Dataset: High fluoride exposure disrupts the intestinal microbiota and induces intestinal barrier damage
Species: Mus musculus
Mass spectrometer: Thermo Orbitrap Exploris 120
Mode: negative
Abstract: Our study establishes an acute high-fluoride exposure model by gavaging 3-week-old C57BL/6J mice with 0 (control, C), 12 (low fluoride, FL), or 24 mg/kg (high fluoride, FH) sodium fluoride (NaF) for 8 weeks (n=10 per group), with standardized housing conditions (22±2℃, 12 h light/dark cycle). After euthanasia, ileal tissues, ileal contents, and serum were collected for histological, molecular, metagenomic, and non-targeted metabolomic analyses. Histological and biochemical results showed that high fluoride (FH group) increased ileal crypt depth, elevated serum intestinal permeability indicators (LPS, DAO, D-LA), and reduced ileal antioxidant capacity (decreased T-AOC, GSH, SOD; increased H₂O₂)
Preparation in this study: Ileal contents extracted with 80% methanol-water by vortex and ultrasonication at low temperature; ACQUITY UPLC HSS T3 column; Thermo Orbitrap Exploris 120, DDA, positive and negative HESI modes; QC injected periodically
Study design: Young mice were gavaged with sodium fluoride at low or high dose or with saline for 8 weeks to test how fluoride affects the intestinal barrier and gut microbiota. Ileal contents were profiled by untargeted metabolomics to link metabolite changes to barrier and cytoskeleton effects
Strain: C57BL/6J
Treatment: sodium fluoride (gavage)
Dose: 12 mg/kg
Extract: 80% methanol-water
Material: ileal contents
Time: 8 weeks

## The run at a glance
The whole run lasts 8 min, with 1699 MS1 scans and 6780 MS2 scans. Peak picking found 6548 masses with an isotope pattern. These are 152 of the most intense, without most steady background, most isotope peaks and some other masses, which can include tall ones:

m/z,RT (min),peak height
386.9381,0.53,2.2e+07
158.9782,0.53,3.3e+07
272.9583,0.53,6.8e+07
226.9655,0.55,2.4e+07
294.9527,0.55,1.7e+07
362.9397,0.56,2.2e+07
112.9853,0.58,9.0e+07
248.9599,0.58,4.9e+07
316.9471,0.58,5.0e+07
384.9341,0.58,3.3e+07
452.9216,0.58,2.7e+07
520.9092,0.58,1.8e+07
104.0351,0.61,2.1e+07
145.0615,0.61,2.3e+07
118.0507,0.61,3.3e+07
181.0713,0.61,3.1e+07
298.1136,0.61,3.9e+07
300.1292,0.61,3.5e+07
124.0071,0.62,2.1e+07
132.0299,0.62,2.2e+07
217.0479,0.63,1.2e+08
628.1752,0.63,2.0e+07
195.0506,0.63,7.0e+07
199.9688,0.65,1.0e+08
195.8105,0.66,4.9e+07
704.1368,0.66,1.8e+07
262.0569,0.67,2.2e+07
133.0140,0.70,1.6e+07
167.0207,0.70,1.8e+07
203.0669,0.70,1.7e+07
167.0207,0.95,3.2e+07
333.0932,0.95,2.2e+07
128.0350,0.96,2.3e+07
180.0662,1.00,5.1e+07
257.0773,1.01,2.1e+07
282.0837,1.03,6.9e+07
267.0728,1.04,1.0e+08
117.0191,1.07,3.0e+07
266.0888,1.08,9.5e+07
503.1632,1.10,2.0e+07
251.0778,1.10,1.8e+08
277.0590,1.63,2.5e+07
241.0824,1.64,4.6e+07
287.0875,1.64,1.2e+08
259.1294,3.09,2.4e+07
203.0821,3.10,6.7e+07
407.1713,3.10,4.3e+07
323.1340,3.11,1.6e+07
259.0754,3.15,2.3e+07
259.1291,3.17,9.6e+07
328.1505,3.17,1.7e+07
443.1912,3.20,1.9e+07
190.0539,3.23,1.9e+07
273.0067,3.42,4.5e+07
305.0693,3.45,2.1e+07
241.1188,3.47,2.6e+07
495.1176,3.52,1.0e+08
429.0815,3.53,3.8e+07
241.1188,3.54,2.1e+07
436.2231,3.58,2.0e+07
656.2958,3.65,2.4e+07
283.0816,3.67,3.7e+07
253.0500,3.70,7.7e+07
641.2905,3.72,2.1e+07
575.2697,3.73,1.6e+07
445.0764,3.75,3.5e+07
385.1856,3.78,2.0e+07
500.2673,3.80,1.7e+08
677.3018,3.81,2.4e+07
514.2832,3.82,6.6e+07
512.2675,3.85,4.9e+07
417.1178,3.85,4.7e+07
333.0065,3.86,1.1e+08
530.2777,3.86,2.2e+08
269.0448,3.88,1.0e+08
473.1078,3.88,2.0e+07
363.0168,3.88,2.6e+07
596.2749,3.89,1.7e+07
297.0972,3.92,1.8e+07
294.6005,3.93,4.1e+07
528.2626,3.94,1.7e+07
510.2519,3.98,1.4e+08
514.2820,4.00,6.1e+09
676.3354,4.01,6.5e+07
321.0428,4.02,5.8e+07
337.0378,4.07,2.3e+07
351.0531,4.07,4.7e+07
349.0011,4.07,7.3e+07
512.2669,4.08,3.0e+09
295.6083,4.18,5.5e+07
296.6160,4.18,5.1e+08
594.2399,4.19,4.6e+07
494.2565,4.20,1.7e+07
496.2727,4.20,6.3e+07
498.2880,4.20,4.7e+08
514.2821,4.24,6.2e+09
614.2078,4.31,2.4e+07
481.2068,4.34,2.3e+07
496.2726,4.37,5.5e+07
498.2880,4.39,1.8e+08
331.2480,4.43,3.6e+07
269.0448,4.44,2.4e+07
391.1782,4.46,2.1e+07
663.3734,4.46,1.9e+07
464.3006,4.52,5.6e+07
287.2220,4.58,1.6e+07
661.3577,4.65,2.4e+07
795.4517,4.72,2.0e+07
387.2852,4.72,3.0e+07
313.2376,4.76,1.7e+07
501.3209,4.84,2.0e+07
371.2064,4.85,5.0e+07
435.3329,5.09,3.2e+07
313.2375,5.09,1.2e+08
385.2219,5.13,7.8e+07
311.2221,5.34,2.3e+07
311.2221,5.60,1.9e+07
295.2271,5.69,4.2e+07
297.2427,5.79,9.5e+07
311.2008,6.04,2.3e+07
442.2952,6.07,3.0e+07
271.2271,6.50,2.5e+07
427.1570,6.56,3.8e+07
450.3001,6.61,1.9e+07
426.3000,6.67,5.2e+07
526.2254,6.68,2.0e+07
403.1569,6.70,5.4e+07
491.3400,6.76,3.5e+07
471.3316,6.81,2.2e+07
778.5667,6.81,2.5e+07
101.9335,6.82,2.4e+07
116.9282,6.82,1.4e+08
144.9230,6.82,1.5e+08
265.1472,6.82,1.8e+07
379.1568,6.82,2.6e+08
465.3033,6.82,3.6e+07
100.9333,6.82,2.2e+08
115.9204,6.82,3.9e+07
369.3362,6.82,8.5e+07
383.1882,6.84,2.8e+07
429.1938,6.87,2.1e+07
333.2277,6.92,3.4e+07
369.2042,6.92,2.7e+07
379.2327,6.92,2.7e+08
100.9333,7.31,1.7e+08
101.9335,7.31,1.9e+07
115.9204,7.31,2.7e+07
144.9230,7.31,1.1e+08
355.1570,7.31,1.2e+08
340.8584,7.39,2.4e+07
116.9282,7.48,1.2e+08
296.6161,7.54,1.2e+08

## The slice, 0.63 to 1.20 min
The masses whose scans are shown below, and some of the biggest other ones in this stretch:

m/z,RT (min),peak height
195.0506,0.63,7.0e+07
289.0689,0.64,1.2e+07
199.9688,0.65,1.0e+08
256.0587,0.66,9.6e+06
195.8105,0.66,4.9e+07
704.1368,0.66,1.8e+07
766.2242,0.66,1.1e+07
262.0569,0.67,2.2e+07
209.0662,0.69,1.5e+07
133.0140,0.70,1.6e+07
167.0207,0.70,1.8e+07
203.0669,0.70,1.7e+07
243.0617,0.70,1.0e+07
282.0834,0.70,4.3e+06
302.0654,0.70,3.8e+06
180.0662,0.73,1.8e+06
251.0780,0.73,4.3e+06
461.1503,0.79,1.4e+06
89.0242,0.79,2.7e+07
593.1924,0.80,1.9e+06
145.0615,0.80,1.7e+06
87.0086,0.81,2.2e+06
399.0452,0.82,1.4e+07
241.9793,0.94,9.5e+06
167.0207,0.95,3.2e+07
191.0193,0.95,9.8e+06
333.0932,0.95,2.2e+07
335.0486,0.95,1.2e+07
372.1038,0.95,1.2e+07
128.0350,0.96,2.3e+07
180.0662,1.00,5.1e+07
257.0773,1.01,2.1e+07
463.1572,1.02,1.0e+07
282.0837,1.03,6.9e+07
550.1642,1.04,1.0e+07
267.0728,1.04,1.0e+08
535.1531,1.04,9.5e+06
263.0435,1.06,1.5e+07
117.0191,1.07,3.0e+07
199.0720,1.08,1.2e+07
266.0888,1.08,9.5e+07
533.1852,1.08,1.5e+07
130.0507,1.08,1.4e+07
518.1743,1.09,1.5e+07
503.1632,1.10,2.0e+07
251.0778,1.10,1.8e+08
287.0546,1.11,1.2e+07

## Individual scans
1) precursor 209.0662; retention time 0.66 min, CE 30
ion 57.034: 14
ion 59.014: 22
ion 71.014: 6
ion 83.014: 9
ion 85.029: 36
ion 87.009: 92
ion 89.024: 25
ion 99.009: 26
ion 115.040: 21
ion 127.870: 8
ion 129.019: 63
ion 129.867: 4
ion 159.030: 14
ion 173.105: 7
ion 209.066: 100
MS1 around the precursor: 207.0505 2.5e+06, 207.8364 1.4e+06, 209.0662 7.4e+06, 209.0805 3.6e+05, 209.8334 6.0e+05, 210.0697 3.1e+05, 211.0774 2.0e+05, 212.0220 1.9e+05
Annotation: Likely formula C7H14O7 ([M-H]-, ion C7H13O7-). (p = 0.96).
Ranked candidates for C7H14O7 [M-H]-:
2,4,5,6-tetrahydroxy-3-methoxyhexanoic acid, COC(C(O)C(=O)O)C(O)C(O)CO (in silico), p=0.12
COC(CO)C(O)C(O)C(O)C(=O)O (in silico), p=0.03
not listed, p=0.85
Peaks:
209.066: C7H13O7- precursor
159.030: C6H7O5-
129.019: C5H5O4-
115.040: C5H7O3- (C2H6O4 lost)
99.009: C4H3O3-
89.024: C3H5O3- (C4H8O4 lost)
87.009: C3H3O3- (C4H10O4 lost)
85.029: C4H5O2- (C3H8O5 lost)
83.014: C4H3O2-
71.014: C3H3O2- (C4H10O5 lost)
59.014: C2H3O2- (C5H10O5 lost)
57.034: C3H5O- (C4H8O6 lost)

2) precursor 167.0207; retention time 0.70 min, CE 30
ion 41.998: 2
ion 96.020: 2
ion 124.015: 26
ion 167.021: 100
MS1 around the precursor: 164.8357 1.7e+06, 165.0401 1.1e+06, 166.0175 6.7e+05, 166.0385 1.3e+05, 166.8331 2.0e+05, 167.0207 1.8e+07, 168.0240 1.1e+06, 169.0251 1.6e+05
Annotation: Composition C5H3N4O3-; not identified further. (p = 1.00). Class: Imidazopyrimidines.
Peaks:
167.021: C5H3N4O3- precursor
124.015: C4H2N3O2- (HNCO lost)
96.020: C3H2N3O- (C2HNO2 lost)
41.998: CNO- (C4H3N3O2 lost)

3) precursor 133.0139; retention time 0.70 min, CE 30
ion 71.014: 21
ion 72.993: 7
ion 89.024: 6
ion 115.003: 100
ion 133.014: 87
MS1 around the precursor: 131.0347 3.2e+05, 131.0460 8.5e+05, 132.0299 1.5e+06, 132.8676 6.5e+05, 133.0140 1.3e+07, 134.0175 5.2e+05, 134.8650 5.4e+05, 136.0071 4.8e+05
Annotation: Composition C4H5O5-; not identified further. Possibly formed in the source. (p = 1.00).
Peaks:
133.014: C4H5O5- precursor
115.003: C4H3O4- (H2O lost)
89.024: C3H5O3- (CO2 lost)
72.993: C2HO3- (C2H4O2 lost)
71.014: C3H3O2- (CH2O3 lost)

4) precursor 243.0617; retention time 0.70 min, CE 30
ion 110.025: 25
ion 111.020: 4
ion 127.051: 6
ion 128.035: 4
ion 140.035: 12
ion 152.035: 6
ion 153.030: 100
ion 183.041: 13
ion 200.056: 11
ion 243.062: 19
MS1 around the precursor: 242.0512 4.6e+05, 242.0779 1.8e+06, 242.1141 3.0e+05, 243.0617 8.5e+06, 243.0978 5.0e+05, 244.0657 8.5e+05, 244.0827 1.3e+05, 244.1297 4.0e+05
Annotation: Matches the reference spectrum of Pseudouridine. Formula C9H12N2O6, ion [M-H]-, structure OCC1OC(c2cnc(O)nc2O)C(O)C1O.
Peaks:
243.062: C9H11N2O6- precursor
183.041: C7H7N2O4- (C2H4O2 lost)
153.030: C6H5N2O3- (C3H6O3 lost)
140.035: C6H6NO3- (C3H5NO3 lost)
111.020: C4H3N2O2- from *c1cnc(O)nc1O
110.025: C5H4NO2- (C4H7NO4 lost)

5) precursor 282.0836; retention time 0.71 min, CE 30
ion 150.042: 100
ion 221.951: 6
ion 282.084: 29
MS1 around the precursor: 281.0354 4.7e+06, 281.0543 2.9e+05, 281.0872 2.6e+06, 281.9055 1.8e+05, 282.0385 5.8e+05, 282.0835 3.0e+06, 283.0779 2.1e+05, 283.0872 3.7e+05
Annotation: Composition C10H12N5O5-; not identified further. (p = 1.00).
Peaks:
282.084: C10H12N5O5- precursor
150.042: C5H4N5O- (C5H8O4 lost)

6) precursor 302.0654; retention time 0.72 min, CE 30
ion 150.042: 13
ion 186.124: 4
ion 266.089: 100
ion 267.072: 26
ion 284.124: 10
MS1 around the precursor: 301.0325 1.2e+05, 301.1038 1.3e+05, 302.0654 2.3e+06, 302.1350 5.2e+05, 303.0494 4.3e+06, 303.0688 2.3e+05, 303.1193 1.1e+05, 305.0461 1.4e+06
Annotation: Composition C10H13ClN5O4-; not identified further. (p = 1.00).
Peaks:
266.089: C10H12N5O4- (HCl lost)
150.042: C5H4N5O- (C5H9ClO3 lost)

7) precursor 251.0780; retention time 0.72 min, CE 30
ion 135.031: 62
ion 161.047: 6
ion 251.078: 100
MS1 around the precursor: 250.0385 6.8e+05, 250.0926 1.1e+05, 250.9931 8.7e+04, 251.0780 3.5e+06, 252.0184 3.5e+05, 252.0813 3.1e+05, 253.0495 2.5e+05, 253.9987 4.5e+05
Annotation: Composition C10H11N4O4-; not identified further. (p = 1.00). Class: Purine nucleosides.
Peaks:
251.078: C10H11N4O4- precursor
161.047: C7H5N4O- (C3H6O3 lost)
135.031: C5H3N4O- (C5H8O3 lost)

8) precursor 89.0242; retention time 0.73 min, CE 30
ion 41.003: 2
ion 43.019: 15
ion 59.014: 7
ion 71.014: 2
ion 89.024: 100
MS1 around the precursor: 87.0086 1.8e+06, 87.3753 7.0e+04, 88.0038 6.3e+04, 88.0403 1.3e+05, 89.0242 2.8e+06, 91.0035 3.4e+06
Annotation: Composition C3H5O3-; not identified further. Possibly formed in the source. (p = 1.00).
Peaks:
89.024: C3H5O3- precursor
71.014: C3H3O2- (H2O lost)
59.014: C2H3O2- (CH2O lost)
43.019: C2H3O- (CH2O2 lost)
41.003: C2HO- (CH4O2 lost)

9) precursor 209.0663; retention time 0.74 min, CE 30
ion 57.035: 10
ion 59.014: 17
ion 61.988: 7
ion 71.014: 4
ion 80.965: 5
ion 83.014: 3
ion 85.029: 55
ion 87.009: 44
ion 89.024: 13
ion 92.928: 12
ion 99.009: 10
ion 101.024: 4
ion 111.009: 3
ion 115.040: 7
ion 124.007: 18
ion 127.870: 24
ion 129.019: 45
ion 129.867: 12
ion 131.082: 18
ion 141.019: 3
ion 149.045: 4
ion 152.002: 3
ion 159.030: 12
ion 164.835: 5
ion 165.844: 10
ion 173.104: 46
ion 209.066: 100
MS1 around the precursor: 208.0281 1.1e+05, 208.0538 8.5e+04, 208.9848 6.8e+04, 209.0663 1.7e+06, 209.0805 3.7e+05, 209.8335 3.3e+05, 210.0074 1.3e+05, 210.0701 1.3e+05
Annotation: Composition C7H13O7-; not identified further. (p = 1.00).
Peaks:
209.066: C7H13O7- precursor
159.030: C6H7O5-
149.045: C5H9O5- (C2H4O2 lost)
141.019: C6H5O4-
129.019: C5H5O4-
115.040: C5H7O3- (C2H6O4 lost)
111.009: C5H3O3-
101.024: C4H5O3- (C3H8O4 lost)
99.009: C4H3O3-
89.024: C3H5O3- (C4H8O4 lost)
87.009: C3H3O3- (C4H10O4 lost)
85.029: C4H5O2- (C3H8O5 lost)
83.014: C4H3O2-
71.014: C3H3O2- (C4H10O5 lost)
59.014: C2H3O2- (C5H10O5 lost)
57.035: C3H5O- (C4H8O6 lost)

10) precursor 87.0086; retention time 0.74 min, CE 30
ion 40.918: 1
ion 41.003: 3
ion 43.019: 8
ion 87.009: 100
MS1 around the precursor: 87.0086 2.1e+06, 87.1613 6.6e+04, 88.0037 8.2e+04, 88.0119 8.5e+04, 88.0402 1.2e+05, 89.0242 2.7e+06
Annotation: Composition C3H3O3-; not identified further. Possibly formed in the source. (p = 1.00).
Peaks:
87.009: C3H3O3- precursor
43.019: C2H3O- (CO2 lost)
41.003: C2HO- (CH2O2 lost)

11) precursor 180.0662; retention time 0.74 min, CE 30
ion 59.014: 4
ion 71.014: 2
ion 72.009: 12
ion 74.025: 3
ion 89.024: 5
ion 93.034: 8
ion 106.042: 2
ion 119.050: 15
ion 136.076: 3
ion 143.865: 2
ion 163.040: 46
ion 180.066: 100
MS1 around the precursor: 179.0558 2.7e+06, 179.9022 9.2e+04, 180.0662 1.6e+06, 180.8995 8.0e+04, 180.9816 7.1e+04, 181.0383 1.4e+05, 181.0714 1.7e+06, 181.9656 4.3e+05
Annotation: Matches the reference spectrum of Tyrosine. Formula C9H11NO3, ion [M-H]-, structure NC(Cc1ccc(O)cc1)C(=O)O.
Peaks:
180.066: C9H10NO3- precursor
163.040: C9H7O3- (NH3 lost)
136.076: C8H10NO- (CO2 lost)
119.050: C8H7O- (CH3NO2 lost)
93.034: C6H5O- from *c1ccc(O)cc1
74.025: C2H4NO2- glycinate
72.009: C2H2NO2- (C7H8O lost)

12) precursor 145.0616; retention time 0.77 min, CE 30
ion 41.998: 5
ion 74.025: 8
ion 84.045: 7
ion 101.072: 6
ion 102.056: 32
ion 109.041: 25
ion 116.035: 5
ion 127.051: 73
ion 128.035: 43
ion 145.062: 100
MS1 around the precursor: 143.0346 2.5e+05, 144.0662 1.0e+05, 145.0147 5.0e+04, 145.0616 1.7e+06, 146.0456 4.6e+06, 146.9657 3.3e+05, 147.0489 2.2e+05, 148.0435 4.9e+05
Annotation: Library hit: Glutamine; C5H10N2O3; [M-H]-; NC(=O)CCC(N)C(=O)O. Ambiguous: Ala-gly (CC(N)C(O)=NCC(=O)O) fits too.
Peaks:
145.062: C5H9N2O3- precursor
128.035: C5H6NO3- (NH3 lost)
127.051: C5H7N2O2- (H2O lost)
116.035: C4H6NO3- (CH3N lost)
109.041: C5H5N2O- (2 H2O lost)
102.056: C4H8NO2- (HNCO lost)
101.072: C4H9N2O- (CO2 lost)
84.045: C4H6NO- (CH3NO2 lost)
74.025: C2H4NO2- (C3H5NO lost)

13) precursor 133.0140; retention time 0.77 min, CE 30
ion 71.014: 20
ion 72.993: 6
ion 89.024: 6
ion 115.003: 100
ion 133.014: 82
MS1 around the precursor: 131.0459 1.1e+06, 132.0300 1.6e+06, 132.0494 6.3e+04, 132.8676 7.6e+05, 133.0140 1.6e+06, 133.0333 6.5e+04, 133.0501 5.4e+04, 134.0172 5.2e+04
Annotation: Composition C4H5O5-; not identified further. (p = 1.00). Class: Hydroxy acids and derivatives. Possibly formed in the source.
Peaks:
133.014: C4H5O5- precursor
115.003: C4H3O4- (H2O lost)
89.024: C3H5O3- (CO2 lost)
72.993: C2HO3- (C2H4O2 lost)
71.014: C3H3O2- (CH2O3 lost)

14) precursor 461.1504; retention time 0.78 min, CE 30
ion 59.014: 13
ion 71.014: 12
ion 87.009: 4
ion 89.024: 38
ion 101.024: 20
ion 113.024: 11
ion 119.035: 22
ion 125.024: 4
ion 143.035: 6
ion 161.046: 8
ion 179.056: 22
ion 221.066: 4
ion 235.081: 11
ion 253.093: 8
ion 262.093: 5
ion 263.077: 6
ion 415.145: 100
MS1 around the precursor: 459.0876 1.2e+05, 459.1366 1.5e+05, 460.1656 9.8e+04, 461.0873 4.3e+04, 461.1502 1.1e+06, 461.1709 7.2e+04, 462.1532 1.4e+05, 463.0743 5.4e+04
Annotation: Composition C16H29O15-; not identified further. (p = 1.00).
Peaks:
415.145: C15H27O13- (CH2O2 lost)
263.077: C10H15O8- (C6H14O7 lost)
253.093: C9H17O8-
235.081: C9H15O7-
221.066: C8H13O7-
179.056: C6H11O6-
161.046: C6H9O5-
143.035: C6H7O4-
125.024: C6H5O3-
119.035: C4H7O4-
113.024: C5H5O3-
101.024: C4H5O3-
89.024: C3H5O3-
87.009: C3H3O3-
71.014: C3H3O2-
59.014: C2H3O2-

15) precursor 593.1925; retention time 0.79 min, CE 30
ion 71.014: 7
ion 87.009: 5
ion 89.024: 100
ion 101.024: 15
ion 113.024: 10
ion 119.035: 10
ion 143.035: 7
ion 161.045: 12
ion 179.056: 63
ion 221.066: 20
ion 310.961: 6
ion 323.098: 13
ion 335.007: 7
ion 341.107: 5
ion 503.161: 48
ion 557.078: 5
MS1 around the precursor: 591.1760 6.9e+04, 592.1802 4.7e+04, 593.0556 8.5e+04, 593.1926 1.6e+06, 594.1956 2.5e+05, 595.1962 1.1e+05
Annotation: Composition C21H37O19-; not identified further. (p = 0.99).
Peaks:
503.161: C18H31O16- (C3H6O3 lost)
323.098: C12H19O10-
221.066: C8H13O7-
179.056: C6H11O6-
161.045: C6H9O5-
143.035: C6H7O4-
119.035: C4H7O4-
113.024: C5H5O3-
101.024: C4H5O3-
89.024: C3H5O3-
87.009: C3H3O3-
71.014: C3H3O2-

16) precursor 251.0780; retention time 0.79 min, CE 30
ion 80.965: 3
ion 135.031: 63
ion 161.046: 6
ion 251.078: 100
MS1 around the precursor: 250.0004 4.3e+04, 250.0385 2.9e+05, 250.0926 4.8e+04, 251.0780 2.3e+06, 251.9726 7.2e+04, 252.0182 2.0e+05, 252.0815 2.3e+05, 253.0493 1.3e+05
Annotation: Composition C10H11N4O4-; not identified further. (p = 1.00).
Peaks:
251.078: C10H11N4O4- precursor
161.046: C7H5N4O- (C3H6O3 lost)
135.031: C5H3N4O- (C5H8O3 lost)

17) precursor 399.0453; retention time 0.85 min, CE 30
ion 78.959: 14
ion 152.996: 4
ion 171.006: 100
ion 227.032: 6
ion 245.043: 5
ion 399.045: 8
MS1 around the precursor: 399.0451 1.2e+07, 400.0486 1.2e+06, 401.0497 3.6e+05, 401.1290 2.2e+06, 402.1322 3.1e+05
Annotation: Composition C9H21O13P2-; not identified further. (p = 0.93).
Peaks:
399.045: C9H21O13P2- precursor
245.043: C6H14O8P- (C3H7O5P lost)
227.032: C6H12O7P- (C3H9O6P lost)
171.006: C3H8O6P-
152.996: C3H6O5P-
78.959: O3P-

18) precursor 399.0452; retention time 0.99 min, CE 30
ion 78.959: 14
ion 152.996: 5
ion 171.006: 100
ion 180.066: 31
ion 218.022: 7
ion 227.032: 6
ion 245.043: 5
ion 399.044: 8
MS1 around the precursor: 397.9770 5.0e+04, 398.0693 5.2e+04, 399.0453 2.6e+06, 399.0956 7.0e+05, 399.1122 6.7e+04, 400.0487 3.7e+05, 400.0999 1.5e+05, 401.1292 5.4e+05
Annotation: Tentatively bis(glycerophospho)glycerol, O=P(O)(OCC(O)CO)OCC(O)COP(=O)(O)OCC(O)CO (C9H22O13P2, [M-H]-). (p = 0.62).
Ranked candidates for C9H22O13P2 [M-H]-:
bis(glycerophospho)glycerol, O=P(O)(OCC(O)CO)OCC(O)COP(=O)(O)OCC(O)CO, p=0.62
O=P(O)(OCC(O)CO)OP(=O)(OCC(O)CO)OCC(O)CO, p=0.03
not listed, p=0.35
Peaks:
399.044: C9H21O13P2- precursor
245.043: C6H14O8P- (C3H7O5P lost)
227.032: C6H12O7P- (C3H9O6P lost)
171.006: C3H8O6P-
152.996: C3H6O5P-
78.959: O3P-

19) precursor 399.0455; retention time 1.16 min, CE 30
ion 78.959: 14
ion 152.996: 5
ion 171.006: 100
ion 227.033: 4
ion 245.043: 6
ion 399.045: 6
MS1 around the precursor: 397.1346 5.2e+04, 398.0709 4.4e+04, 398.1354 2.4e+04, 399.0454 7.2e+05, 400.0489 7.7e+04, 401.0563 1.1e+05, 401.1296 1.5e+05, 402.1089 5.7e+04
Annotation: Tentatively bis(glycerophospho)glycerol, O=P(O)(OCC(O)CO)OCC(O)COP(=O)(O)OCC(O)CO (C9H22O13P2, [M-H]-). (p = 0.64).
Ranked candidates for C9H22O13P2 [M-H]-:
bis(glycerophospho)glycerol, O=P(O)(OCC(O)CO)OCC(O)COP(=O)(O)OCC(O)CO, p=0.64
O=P(O)(OCC(O)CO)OP(=O)(OCC(O)CO)OCC(O)CO, p=0.03
not listed, p=0.33
Peaks:
399.045: C9H21O13P2- precursor
245.043: C6H14O8P- (C3H7O5P lost)
227.033: C6H12O7P- (C3H9O6P lost)
171.006: C3H8O6P-
152.996: C3H6O5P-
78.959: O3P-

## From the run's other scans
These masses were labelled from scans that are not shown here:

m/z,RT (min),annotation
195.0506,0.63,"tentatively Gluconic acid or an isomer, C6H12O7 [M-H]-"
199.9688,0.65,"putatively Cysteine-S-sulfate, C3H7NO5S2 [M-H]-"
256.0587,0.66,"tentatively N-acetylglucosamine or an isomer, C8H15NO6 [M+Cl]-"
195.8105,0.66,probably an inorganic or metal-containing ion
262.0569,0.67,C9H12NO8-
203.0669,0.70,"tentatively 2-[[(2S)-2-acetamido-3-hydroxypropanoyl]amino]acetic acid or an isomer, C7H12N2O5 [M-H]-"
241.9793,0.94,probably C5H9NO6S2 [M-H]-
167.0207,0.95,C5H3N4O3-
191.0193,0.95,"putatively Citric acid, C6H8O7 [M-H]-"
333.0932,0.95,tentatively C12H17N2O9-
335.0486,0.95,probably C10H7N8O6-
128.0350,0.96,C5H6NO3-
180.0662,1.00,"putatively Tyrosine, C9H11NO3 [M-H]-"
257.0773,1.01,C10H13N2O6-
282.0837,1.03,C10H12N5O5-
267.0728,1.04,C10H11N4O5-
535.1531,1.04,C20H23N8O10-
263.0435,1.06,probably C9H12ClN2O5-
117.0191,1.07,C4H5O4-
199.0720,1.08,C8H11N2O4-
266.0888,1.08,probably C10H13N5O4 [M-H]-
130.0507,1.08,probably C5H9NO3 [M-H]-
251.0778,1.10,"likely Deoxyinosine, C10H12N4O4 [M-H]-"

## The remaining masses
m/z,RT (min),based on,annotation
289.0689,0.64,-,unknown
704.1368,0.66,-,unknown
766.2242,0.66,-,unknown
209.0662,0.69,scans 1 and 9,probably C7H14O7 [M-H]-
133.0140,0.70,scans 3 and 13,C4H5O5-
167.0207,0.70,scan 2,C5H3N4O3-
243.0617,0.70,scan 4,"putatively Pseudouridine, C9H12N2O6 [M-H]-"
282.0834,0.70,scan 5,C10H12N5O5-
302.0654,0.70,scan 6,C10H13ClN5O4-
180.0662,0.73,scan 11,"putatively Tyrosine, C9H11NO3 [M-H]-"
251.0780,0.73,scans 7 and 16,C10H11N4O4-
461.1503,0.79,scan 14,C16H29O15-
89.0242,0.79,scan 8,C3H5O3-
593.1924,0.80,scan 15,C21H37O19-
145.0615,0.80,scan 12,"putatively Glutamine or an isomer, C5H10N2O3 [M-H]-"
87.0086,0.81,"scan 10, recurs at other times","C3H3O3- (perhaps background, or a peak's tail)"
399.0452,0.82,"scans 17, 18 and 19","tentatively bis(glycerophospho)glycerol, C9H22O13P2 [M-H]-"
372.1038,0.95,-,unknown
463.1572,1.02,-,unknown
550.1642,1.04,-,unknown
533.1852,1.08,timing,probably [2M-H]- of the molecule that gives 266.0888 (C10H13N5O4)
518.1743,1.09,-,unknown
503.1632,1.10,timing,probably [2M-H]- of the molecule that gives 251.0778 (likely Deoxyinosine)
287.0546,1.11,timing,probably [M+Cl]- of the molecule that gives 251.0778 (likely Deoxyinosine)

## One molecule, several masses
- At 1.08 min, 2 masses probably come from one molecule, C10H13N5O4: 266.0888 [M-H]- and 533.1852 [2M-H]-.
- At 1.10 min, 3 masses probably come from one molecule, likely Deoxyinosine (C10H12N4O4): 251.0778 [M-H]-, 287.0546 [M+Cl]- and 503.1632 [2M-H]-.